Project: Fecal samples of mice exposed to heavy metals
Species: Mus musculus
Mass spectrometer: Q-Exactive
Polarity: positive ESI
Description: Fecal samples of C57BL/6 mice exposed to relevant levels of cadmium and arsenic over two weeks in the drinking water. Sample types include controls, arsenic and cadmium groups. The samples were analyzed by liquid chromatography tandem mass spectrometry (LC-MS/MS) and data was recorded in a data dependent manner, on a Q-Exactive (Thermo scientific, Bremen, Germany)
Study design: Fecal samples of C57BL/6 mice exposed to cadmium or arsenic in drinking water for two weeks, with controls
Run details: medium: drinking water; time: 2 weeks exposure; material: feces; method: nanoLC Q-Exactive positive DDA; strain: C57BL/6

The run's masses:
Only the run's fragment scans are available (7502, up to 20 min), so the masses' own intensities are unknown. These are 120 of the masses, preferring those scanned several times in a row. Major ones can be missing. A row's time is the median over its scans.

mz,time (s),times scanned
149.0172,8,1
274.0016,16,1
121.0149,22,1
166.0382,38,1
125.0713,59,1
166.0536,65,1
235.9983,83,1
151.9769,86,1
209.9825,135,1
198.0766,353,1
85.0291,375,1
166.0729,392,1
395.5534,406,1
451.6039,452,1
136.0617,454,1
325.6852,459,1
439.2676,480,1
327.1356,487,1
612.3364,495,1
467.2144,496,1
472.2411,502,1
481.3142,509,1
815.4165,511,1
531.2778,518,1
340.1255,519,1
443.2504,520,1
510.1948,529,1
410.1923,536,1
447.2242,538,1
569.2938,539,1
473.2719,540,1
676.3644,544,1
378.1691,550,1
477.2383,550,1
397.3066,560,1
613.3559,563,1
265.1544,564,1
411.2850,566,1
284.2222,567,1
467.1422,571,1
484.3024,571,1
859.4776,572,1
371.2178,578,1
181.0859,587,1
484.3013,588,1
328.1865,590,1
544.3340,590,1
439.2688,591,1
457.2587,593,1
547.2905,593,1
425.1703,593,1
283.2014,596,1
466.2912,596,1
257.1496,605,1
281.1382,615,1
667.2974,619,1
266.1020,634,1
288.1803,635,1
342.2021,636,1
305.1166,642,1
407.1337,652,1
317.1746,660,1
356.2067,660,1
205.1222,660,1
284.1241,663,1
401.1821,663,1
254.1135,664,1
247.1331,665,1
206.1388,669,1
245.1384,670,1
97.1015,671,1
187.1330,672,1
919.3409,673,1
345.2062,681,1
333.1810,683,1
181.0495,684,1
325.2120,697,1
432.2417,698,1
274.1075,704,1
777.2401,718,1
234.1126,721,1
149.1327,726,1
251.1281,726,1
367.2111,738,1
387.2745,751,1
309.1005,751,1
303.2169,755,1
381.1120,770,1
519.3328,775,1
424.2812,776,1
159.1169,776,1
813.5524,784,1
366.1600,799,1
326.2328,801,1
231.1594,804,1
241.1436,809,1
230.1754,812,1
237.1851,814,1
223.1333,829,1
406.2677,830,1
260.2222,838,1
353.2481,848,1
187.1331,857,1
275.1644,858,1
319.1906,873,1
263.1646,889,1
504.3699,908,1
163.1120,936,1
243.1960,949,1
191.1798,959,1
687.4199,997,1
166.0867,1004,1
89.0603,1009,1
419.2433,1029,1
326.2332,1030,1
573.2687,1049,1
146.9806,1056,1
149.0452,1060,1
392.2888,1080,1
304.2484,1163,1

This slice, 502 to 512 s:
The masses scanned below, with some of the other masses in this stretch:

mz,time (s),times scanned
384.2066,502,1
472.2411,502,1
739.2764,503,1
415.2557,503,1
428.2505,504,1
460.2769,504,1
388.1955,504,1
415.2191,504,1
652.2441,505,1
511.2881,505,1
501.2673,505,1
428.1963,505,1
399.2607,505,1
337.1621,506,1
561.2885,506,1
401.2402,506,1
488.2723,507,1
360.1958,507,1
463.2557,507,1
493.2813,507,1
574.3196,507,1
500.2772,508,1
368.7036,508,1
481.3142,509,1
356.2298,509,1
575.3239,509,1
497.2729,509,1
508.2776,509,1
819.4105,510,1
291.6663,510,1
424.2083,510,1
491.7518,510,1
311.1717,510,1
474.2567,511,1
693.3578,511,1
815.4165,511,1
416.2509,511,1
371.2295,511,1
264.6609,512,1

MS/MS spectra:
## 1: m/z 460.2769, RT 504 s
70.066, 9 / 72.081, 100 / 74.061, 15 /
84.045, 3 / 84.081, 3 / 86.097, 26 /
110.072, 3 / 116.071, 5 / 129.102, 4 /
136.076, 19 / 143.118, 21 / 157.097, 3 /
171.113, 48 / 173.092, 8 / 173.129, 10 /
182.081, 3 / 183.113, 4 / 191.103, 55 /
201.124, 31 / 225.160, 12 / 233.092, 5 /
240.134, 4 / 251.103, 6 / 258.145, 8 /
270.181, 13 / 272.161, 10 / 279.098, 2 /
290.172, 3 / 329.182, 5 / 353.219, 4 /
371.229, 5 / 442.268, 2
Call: Ion C20H38N5O7+, likely [M+H]+ of C20H37N5O7; structure open. Estimated probability 0.97. Likely class: Carboxylic acids and derivatives.
Assigned peaks: 371.229 C17H31N4O5+ loss of C3H7NO2; 329.182 C14H25N4O5+ loss of C6H13NO2; 272.161 C12H22N3O4+ loss of C8H16N2O3; 270.181 C13H24N3O3+ loss of C7H14N2O4; 258.145 C11H20N3O4+; 233.092 C12H13N2O3+; 201.124 C9H17N2O3+; 191.103 C7H15N2O4+; 173.129 C8H17N2O2+; 173.092 C7H13N2O3+; 171.113 C8H15N2O2+; 143.118 C7H15N2O+; 136.076 C8H10NO+; 129.102 C6H13N2O+; 116.071 C5H10NO2+; 86.097 C5H12N+; 74.061 C3H8NO+; 72.081 C4H10N+; 70.066 C4H8N+

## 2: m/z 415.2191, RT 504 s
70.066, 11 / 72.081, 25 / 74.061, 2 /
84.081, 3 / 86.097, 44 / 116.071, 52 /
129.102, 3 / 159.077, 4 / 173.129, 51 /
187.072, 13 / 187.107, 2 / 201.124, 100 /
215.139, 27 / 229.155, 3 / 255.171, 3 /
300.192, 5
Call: Ion C18H31N4O7+, likely [M+H]+ of C18H30N4O7; structure open. Estimated probability 0.95.
Assigned peaks: 300.192 C14H26N3O4+ loss of C4H5NO3; 215.139 C10H19N2O3+; 201.124 C9H17N2O3+; 187.072 C7H11N2O4+; 173.129 C8H17N2O2+; 159.077 C6H11N2O3+; 116.071 C5H10NO2+; 86.097 C5H12N+; 72.081 C4H10N+; 70.066 C4H8N+

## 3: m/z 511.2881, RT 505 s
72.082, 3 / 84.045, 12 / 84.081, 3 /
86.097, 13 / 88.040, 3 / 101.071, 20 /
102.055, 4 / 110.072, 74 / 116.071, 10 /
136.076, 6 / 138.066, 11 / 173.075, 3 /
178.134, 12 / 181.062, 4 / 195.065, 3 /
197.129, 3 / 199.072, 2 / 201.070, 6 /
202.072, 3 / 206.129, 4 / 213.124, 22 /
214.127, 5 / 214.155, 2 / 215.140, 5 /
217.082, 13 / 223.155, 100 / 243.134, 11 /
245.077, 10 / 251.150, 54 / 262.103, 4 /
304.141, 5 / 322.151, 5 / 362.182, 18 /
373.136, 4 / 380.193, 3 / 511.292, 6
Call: Ion C23H39N6O7+, likely [M+H]+ of C23H38N6O7; structure open. Estimated probability 0.98. Likely class: Polypeptides.
Assigned peaks: 511.292 precursor; 362.182 C17H24N5O4+ loss of C6H15NO3; 322.151 C14H20N5O4+ loss of C9H19NO3; 217.082 C8H13N2O5+; 215.140 C10H19N2O3+; 213.124 C10H17N2O3+; 181.062 C8H9N2O3+; 178.134 C10H16N3+; 138.066 C6H8N3O+; 136.076 C8H10NO+; 116.071 C5H10NO2+; 110.072 C5H8N3+; 101.071 C4H9N2O+; 86.097 C5H12N+; 84.045 C4H6NO+

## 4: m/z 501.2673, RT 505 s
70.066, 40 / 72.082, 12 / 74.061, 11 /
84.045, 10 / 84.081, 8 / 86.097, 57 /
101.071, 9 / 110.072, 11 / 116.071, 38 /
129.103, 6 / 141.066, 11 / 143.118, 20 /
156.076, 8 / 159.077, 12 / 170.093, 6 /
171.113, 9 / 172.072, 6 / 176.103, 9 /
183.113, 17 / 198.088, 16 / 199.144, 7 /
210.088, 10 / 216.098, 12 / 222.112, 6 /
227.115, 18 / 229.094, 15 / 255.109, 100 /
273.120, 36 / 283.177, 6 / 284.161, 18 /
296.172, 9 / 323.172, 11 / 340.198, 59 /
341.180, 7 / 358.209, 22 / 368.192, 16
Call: Ion C21H37N6O8+, likely [M+H]+ of C21H36N6O8; structure open. Estimated probability 0.94. Likely class: Polypeptides.
Assigned peaks: 358.209 C15H28N5O5+ loss of C6H9NO3; 341.180 C10H25N6O7+ loss of C11H12O; 284.161 C13H22N3O4+; 273.120 C10H17N4O5+; 216.098 C8H14N3O4+; 210.088 C9H12N3O3+; 199.144 C10H19N2O2+; 198.088 C8H12N3O3+; 183.113 C9H15N2O2+; 176.103 C6H14N3O3+; 172.072 C6H10N3O3+; 171.113 C8H15N2O2+; 170.093 C7H12N3O2+; 159.077 C6H11N2O3+; 143.118 C7H15N2O+; 141.066 C6H9N2O2+; 129.103 C6H13N2O+; 116.071 C5H10NO2+; 110.072 C5H8N3+; 101.071 C4H9N2O+; 86.097 C5H12N+; 84.081 C5H10N+; 84.045 C4H6NO+; 74.061 C3H8NO+; 72.082 C4H10N+; 70.066 C4H8N+

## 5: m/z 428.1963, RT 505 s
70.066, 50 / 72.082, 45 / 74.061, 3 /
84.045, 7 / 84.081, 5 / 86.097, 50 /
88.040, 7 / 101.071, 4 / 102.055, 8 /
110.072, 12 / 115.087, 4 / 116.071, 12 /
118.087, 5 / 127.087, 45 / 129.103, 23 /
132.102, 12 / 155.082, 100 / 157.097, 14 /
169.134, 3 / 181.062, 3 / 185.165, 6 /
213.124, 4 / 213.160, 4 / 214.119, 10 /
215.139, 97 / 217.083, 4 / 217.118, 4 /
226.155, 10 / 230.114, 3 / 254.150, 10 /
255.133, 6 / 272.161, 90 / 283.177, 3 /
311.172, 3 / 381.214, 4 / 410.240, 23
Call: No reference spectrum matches. No formula scored well. Low-mass fragments fit 116.071 C5H10NO2+, 110.072 C5H8N3+, 102.055 C4H8NO2+, 88.040 C3H6NO2+, 86.097 C5H12N+, 84.081 C5H10N+, 84.045 C4H6NO+, 72.082 C4H10N+, 70.066 C4H8N+.

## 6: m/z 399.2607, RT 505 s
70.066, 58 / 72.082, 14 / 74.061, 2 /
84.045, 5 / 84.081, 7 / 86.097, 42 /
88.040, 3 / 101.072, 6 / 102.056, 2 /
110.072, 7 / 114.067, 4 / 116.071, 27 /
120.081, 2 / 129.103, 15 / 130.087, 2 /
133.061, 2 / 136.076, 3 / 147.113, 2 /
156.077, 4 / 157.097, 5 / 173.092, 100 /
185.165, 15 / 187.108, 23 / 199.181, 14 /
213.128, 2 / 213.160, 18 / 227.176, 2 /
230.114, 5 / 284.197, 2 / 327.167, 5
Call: Ion C19H35N4O5+, likely [M+H]+ of C19H34N4O5; structure open. Estimated probability 0.94. Likely class: Polypeptides.
Assigned peaks: 327.167 C14H23N4O5+ loss of C5H12; 230.114 C9H16N3O4+ loss of C10H19NO; 213.160 C11H21N2O2+ loss of C8H14N2O3; 199.181 C11H23N2O+; 187.108 C8H15N2O3+; 185.165 C10H21N2O+; 173.092 C7H13N2O3+; 157.097 C7H13N2O2+; 129.103 C6H13N2O+; 116.071 C5H10NO2+; 114.067 C4H8N3O+; 110.072 C5H8N3+; 101.072 C4H9N2O+; 86.097 C5H12N+; 84.081 C5H10N+; 84.045 C4H6NO+; 72.082 C4H10N+; 70.066 C4H8N+

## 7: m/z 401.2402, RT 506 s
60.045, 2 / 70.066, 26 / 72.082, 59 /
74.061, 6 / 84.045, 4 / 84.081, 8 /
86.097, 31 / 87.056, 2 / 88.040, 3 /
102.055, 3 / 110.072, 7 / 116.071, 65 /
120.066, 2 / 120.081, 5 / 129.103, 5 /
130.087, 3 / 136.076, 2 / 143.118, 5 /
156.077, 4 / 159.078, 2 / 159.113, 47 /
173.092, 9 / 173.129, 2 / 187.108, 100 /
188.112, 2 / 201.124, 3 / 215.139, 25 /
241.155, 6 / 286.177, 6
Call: Ion C18H33N4O6+, likely [M+H]+ of C18H32N4O6; structure open. Estimated probability 0.96.
Assigned peaks: 286.177 C13H24N3O4+ loss of C5H9NO2; 241.155 C12H21N2O3+ loss of C6H12N2O3; 215.139 C10H19N2O3+ loss of C8H14N2O3; 187.108 C8H15N2O3+; 173.092 C7H13N2O3+; 159.113 C7H15N2O2+; 143.118 C7H15N2O+; 129.103 C6H13N2O+; 120.081 C8H10N+; 116.071 C5H10NO2+; 110.072 C5H8N3+; 86.097 C5H12N+; 84.081 C5H10N+; 84.045 C4H6NO+; 74.061 C3H8NO+; 72.082 C4H10N+; 70.066 C4H8N+

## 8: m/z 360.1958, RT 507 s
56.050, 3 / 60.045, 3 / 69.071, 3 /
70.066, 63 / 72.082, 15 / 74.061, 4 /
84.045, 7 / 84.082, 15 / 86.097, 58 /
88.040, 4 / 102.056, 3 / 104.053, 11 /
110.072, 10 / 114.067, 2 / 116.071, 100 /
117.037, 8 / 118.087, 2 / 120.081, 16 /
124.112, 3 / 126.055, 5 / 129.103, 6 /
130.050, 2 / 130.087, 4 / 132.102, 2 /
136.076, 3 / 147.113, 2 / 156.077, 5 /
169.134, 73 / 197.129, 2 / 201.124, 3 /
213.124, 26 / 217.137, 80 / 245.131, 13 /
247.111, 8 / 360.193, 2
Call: Ion formula probably C16H30N3O4S+. The call may need more than this one scan. Estimated probability 0.59.
Assigned peaks: 360.193 precursor; 247.111 C10H19N2O3S+ loss of C6H11NO; 245.131 C14H17N2O2+; 217.137 C10H21N2OS+ loss of C6H9NO3; 213.124 C10H17N2O3+ loss of C6H13NOS; 169.134 C9H17N2O+ loss of C7H13NO3S; 156.077 C6H10N3O2+; 130.087 C6H12NO2+; 129.103 C6H13N2O+; 126.055 C6H8NO2+; 120.081 C8H10N+; 117.037 C5H9OS+; 116.071 C5H10NO2+; 110.072 C5H8N3+; 104.053 C4H10NS+; 86.097 C5H12N+; 84.082 C5H10N+; 84.045 C4H6NO+; 74.061 C3H8NO+; 72.082 C4H10N+; 70.066 C4H8N+
Possible structures for C16H29N3O4S [M+H]+ (probability): Met-Ile-Pro, CCC(C)C(NC(=O)C(N)CCSC)C(=O)N1CCCC1C(=O)O, p=12%; other, p=88%

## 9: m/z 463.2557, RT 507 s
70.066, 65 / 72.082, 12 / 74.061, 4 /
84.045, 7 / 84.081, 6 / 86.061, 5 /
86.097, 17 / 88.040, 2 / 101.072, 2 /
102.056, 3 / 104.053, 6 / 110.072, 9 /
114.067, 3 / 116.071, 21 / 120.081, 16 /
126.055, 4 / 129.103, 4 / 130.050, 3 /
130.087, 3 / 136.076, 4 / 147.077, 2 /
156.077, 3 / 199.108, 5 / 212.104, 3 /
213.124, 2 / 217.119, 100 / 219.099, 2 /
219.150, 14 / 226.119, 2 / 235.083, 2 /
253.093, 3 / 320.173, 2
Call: The ion is C23H35N4O6+. Estimated probability 0.99.
Assigned peaks: 219.150 C13H19N2O+; 217.119 C9H17N2O4+; 199.108 C9H15N2O3+; 136.076 C8H10NO+; 120.081 C8H10N+; 116.071 C5H10NO2+; 110.072 C5H8N3+; 86.097 C5H12N+; 86.061 C4H8NO+; 84.081 C5H10N+; 84.045 C4H6NO+; 74.061 C3H8NO+; 72.082 C4H10N+; 70.066 C4H8N+

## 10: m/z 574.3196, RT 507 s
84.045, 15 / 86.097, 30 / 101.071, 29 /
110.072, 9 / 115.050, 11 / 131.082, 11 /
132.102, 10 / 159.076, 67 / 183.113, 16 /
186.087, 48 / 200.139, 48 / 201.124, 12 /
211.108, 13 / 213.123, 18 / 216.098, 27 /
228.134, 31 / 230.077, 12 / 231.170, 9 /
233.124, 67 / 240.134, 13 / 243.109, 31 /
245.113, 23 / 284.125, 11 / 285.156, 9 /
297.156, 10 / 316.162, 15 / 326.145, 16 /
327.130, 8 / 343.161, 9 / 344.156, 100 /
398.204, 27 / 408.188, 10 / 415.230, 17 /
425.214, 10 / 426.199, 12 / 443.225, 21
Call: Ion C24H44N7O9+, likely [M+H]+ of C24H43N7O9; structure open. Estimated probability 0.98.
Assigned peaks: 443.225 C18H31N6O7+ loss of C6H13NO2; 426.199 C18H28N5O7+ loss of C6H16N2O2; 415.230 C17H31N6O6+ loss of C7H13NO3; 398.204 C17H28N5O6+ loss of C7H16N2O3; 344.156 C13H22N5O6+; 326.145 C12H24NO9+; 284.125 C12H18N3O5+; 230.077 C8H12N3O5+; 216.098 C8H14N3O4+; 213.123 C10H17N2O3+; 211.108 C10H15N2O3+; 201.124 C9H17N2O3+; 200.139 C9H18N3O2+; 186.087 C7H12N3O3+; 183.113 C9H15N2O2+; 159.076 C6H11N2O3+; 132.102 C6H14NO2+; 131.082 C5H11N2O2+; 115.050 C4H7N2O2+; 110.072 C5H8N3+; 101.071 C4H9N2O+; 86.097 C5H12N+; 84.045 C4H6NO+

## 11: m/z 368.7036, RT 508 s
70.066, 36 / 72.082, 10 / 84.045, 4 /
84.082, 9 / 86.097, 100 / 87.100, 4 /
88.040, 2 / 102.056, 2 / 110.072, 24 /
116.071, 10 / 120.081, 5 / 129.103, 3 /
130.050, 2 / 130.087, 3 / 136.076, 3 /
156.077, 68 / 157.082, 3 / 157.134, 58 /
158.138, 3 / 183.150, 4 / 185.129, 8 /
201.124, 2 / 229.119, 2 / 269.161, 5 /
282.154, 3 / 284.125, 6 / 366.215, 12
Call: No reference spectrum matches. No formula scored well. Low-mass fragments fit 156.077 C6H10N3O2+, 116.071 C5H10NO2+, 110.072 C5H8N3+, 86.097 C5H12N+, 84.082 C5H10N+, 72.082 C4H10N+, 70.066 C4H8N+.

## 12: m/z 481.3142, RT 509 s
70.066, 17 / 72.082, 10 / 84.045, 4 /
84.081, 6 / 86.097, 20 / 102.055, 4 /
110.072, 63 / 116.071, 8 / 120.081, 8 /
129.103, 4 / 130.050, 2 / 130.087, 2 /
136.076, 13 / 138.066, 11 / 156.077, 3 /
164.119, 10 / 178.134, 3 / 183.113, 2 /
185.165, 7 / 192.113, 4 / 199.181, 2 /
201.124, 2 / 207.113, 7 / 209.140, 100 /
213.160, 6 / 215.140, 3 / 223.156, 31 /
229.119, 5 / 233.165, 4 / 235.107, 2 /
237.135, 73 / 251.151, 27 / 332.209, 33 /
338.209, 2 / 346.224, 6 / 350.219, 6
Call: Ion C23H41N6O5+, likely [M+H]+ of C23H40N6O5; structure open. Estimated probability 0.96. Likely class: Polypeptides.
Assigned peaks: 350.219 C17H28N5O3+ loss of C6H13NO2; 346.224 C18H28N5O2+ loss of C5H13NO3; 332.209 C17H26N5O2+ loss of C6H15NO3; 251.151 C12H19N4O2+; 237.135 C11H17N4O2+; 229.119 C10H17N2O4+; 213.160 C11H21N2O2+; 207.113 C11H15N2O2+; 192.113 C10H14N3O+; 185.165 C10H21N2O+; 164.119 C9H14N3+; 138.066 C6H8N3O+; 136.076 C8H10NO+; 120.081 C8H10N+; 116.071 C5H10NO2+; 110.072 C5H8N3+; 102.055 C4H8NO2+; 86.097 C5H12N+; 84.081 C5H10N+; 84.045 C4H6NO+; 72.082 C4H10N+; 70.066 C4H8N+

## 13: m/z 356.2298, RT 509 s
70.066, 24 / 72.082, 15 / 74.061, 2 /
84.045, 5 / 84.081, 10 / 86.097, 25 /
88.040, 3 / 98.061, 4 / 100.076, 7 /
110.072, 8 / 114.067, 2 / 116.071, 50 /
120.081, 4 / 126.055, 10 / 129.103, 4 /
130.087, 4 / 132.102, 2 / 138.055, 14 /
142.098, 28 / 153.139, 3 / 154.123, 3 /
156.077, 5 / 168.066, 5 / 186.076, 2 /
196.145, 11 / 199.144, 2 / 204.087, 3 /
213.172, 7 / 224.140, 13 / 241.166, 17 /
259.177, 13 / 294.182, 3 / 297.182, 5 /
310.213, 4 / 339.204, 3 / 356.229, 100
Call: Ion C16H30N5O4+, likely [M+H]+ of C16H29N5O4; structure open. Estimated probability 0.99. Likely class: Carboxylic acids and derivatives.
Assigned peaks: 356.229 precursor; 339.204 C16H27N4O4+ loss of NH3; 297.182 C15H25N2O4+ loss of CH5N3; 294.182 C15H24N3O3+ loss of CH6N2O; 259.177 C11H23N4O3+ loss of C5H7NO; 241.166 C11H21N4O2+ loss of C5H9NO2; 224.140 C11H18N3O2+ loss of C5H12N2O2; 213.172 C10H21N4O+ loss of C6H9NO3; 199.144 C10H19N2O2+ loss of C6H11N3O2; 196.145 C10H18N3O+ loss of C6H12N2O3; 186.076 C8H12NO4+ loss of C8H18N4; 168.066 C8H10NO3+ loss of C8H20N4O; 156.077 C6H10N3O2+; 154.123 C9H16NO+; 153.139 C9H17N2+; 142.098 C6H12N3O+; 138.055 C7H8NO2+; 132.102 C6H14NO2+; 130.087 C6H12NO2+; 129.103 C6H13N2O+; 126.055 C6H8NO2+; 120.081 C8H10N+; 116.071 C5H10NO2+; 114.067 C4H8N3O+; 110.072 C5H8N3+; 100.076 C5H10NO+; 98.061 C5H8NO+; 88.040 C3H6NO2+; 86.097 C5H12N+; 84.081 C5H10N+; 84.045 C4H6NO+; 74.061 C3H8NO+; 72.082 C4H10N+; 70.066 C4H8N+
Possible structures for C16H29N5O4 [M+H]+ (probability): CC(C)C(NC(=O)CCCCN=C(N)N)C(=O)N1CCCC1C(=O)O (in silico), p=13%; other, p=87%

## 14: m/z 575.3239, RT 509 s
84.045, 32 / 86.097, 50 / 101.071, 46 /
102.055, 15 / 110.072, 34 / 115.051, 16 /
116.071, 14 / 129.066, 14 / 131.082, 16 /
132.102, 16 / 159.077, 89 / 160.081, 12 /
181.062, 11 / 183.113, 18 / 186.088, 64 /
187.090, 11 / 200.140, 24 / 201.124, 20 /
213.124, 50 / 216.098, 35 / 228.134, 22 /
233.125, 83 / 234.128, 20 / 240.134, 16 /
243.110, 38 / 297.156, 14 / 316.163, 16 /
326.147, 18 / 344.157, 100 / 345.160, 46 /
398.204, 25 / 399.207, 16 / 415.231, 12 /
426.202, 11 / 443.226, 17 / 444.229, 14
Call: Ion C24H44N7O9+, likely [M+H]+ of C24H43N7O9; structure open. What was isolated is the M+1 isotope of that ion. Estimated probability 0.85.

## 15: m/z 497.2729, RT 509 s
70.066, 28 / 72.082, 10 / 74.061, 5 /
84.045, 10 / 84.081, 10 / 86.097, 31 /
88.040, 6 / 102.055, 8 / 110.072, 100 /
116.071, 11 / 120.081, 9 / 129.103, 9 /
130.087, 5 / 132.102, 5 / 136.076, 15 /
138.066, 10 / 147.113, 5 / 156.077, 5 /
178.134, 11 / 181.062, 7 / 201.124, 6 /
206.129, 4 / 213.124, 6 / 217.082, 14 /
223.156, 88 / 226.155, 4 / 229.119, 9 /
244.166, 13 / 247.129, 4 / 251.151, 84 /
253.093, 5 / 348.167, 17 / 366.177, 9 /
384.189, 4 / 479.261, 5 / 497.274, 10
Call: Ion C22H37N6O7+, likely [M+H]+ of C22H36N6O7; structure open. Estimated probability 1.00. Likely class: Polypeptides.
Assigned peaks: 497.274 precursor; 384.189 C16H26N5O6+ loss of C6H11NO; 366.177 C16H24N5O5+ loss of C6H13NO2; 348.167 C16H22N5O4+ loss of C6H15NO3; 253.093 C10H13N4O4+; 244.166 C11H22N3O3+; 229.119 C10H17N2O4+; 217.082 C8H13N2O5+; 213.124 C10H17N2O3+; 206.129 C11H16N3O+; 201.124 C9H17N2O3+; 181.062 C8H9N2O3+; 178.134 C10H16N3+; 156.077 C6H10N3O2+; 147.113 C6H15N2O2+; 138.066 C6H8N3O+; 136.076 C8H10NO+; 132.102 C6H14NO2+; 130.087 C6H12NO2+; 129.103 C6H13N2O+; 120.081 C8H10N+; 116.071 C5H10NO2+; 110.072 C5H8N3+; 102.055 C4H8NO2+; 88.040 C3H6NO2+; 86.097 C5H12N+; 84.081 C5H10N+; 84.045 C4H6NO+; 74.061 C3H8NO+; 72.082 C4H10N+; 70.066 C4H8N+

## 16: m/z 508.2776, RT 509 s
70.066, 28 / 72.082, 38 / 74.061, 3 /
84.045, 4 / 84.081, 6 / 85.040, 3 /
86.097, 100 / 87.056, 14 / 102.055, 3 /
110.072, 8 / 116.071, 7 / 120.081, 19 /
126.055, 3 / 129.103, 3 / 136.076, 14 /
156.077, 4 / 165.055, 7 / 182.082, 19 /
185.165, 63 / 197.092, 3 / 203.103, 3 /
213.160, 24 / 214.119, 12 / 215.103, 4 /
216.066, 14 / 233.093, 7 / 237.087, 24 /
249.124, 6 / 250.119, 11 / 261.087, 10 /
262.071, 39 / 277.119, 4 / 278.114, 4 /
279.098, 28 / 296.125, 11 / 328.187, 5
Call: Ion C24H38N5O7+, likely [M+H]+ of C24H37N5O7; structure open. Estimated probability 0.87. Likely class: Polypeptides. A better scan would help confirm this.
Assigned peaks: 328.187 C15H26N3O5+ loss of C9H12N2O2; 296.125 C13H18N3O5+; 279.098 C13H15N2O5+; 262.071 C13H12NO5+; 261.087 C13H13N2O4+; 250.119 C12H16N3O3+; 249.124 C13H17N2O3+; 237.087 C11H13N2O4+; 233.093 C12H13N2O3+; 216.066 C12H10NO3+; 215.103 C9H15N2O4+; 214.119 C9H16N3O3+; 213.160 C11H21N2O2+; 185.165 C10H21N2O+; 182.082 C9H12NO3+; 165.055 C9H9O3+; 136.076 C8H10NO+; 120.081 C8H10N+; 116.071 C5H10NO2+; 110.072 C5H8N3+; 87.056 C3H7N2O+; 86.097 C5H12N+; 84.081 C5H10N+; 84.045 C4H6NO+; 72.082 C4H10N+; 70.066 C4H8N+
Possible structures for C24H37N5O7 [M+H]+ (probability): CC(O)C(NC(=O)C1CCCN1C(=O)C1CCCN1C(=O)C1CCCN1)C(=O)N1CCCC1C(=O)O (in silico), p=11%; CC(O)C(NC(=O)C1CCCN1C(=O)C1CCCN1)C(=O)N1CCCC1C(=O)N1CCCC1C(=O)O, p=8%; other, p=81%

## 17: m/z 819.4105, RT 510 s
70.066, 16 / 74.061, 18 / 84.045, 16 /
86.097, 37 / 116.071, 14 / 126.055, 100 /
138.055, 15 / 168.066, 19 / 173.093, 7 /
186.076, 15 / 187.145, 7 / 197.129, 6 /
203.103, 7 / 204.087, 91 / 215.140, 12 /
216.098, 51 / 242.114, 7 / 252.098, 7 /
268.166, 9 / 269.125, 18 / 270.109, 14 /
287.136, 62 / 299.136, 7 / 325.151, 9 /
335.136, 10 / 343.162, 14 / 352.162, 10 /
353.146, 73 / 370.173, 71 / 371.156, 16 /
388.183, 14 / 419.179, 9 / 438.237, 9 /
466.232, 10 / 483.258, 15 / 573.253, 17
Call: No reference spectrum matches. No formula scored well. Low-mass fragments fit 173.093 C7H13N2O3+, 116.071 C5H10NO2+, 86.097 C5H12N+, 84.045 C4H6NO+, 74.061 C3H8NO+, 70.066 C4H8N+.

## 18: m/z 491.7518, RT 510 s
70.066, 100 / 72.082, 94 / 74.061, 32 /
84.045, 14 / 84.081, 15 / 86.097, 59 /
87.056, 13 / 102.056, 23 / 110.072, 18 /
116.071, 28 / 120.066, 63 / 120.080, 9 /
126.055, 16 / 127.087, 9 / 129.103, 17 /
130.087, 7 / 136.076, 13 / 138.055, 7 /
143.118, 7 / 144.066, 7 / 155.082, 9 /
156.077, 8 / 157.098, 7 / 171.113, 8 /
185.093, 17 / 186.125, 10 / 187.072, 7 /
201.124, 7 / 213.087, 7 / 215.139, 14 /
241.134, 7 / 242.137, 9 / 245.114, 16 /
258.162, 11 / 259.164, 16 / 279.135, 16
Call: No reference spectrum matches. No formula scored well. Low-mass fragments fit 156.077 C6H10N3O2+, 144.066 C6H10NO3+, 120.066 C4H10NO3+, 116.071 C5H10NO2+, 110.072 C5H8N3+, 102.056 C4H8NO2+, 87.056 C3H7N2O+, 86.097 C5H12N+, 84.081 C5H10N+, 84.045 C4H6NO+, 74.061 C3H8NO+, 72.082 C4H10N+, 70.066 C4H8N+.

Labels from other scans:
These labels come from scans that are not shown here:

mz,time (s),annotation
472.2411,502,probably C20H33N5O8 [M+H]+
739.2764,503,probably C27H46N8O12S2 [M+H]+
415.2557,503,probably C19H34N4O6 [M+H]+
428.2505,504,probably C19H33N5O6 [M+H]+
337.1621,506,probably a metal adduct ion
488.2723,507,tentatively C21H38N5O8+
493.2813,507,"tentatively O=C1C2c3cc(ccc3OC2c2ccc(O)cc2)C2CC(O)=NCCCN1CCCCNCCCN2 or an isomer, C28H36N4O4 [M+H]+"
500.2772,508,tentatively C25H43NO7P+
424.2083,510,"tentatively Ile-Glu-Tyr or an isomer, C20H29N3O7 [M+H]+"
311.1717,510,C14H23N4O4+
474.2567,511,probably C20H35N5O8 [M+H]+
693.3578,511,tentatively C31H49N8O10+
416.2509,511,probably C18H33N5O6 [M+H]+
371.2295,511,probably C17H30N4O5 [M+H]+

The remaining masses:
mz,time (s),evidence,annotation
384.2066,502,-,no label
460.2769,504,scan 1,probably C20H37N5O7 [M+H]+
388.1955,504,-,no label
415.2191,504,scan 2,probably C18H30N4O7 [M+H]+
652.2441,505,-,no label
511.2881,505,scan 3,probably C23H38N6O7 [M+H]+
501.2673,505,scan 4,probably C21H36N6O8 [M+H]+
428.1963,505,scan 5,no label
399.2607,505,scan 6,probably C19H34N4O5 [M+H]+
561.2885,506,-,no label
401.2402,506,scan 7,probably C18H32N4O6 [M+H]+
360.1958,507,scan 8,tentatively C16H30N3O4S+
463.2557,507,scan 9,C23H35N4O6+
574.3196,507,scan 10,probably C24H43N7O9 [M+H]+
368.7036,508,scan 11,no label
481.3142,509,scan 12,probably C23H40N6O5 [M+H]+
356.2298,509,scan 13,probably C16H29N5O4 [M+H]+
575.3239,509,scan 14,perhaps an isotope peak of C24H44N7O9+
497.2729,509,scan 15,probably C22H36N6O7 [M+H]+
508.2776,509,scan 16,probably C24H37N5O7 [M+H]+
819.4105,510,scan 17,no label
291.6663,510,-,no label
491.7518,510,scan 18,no label
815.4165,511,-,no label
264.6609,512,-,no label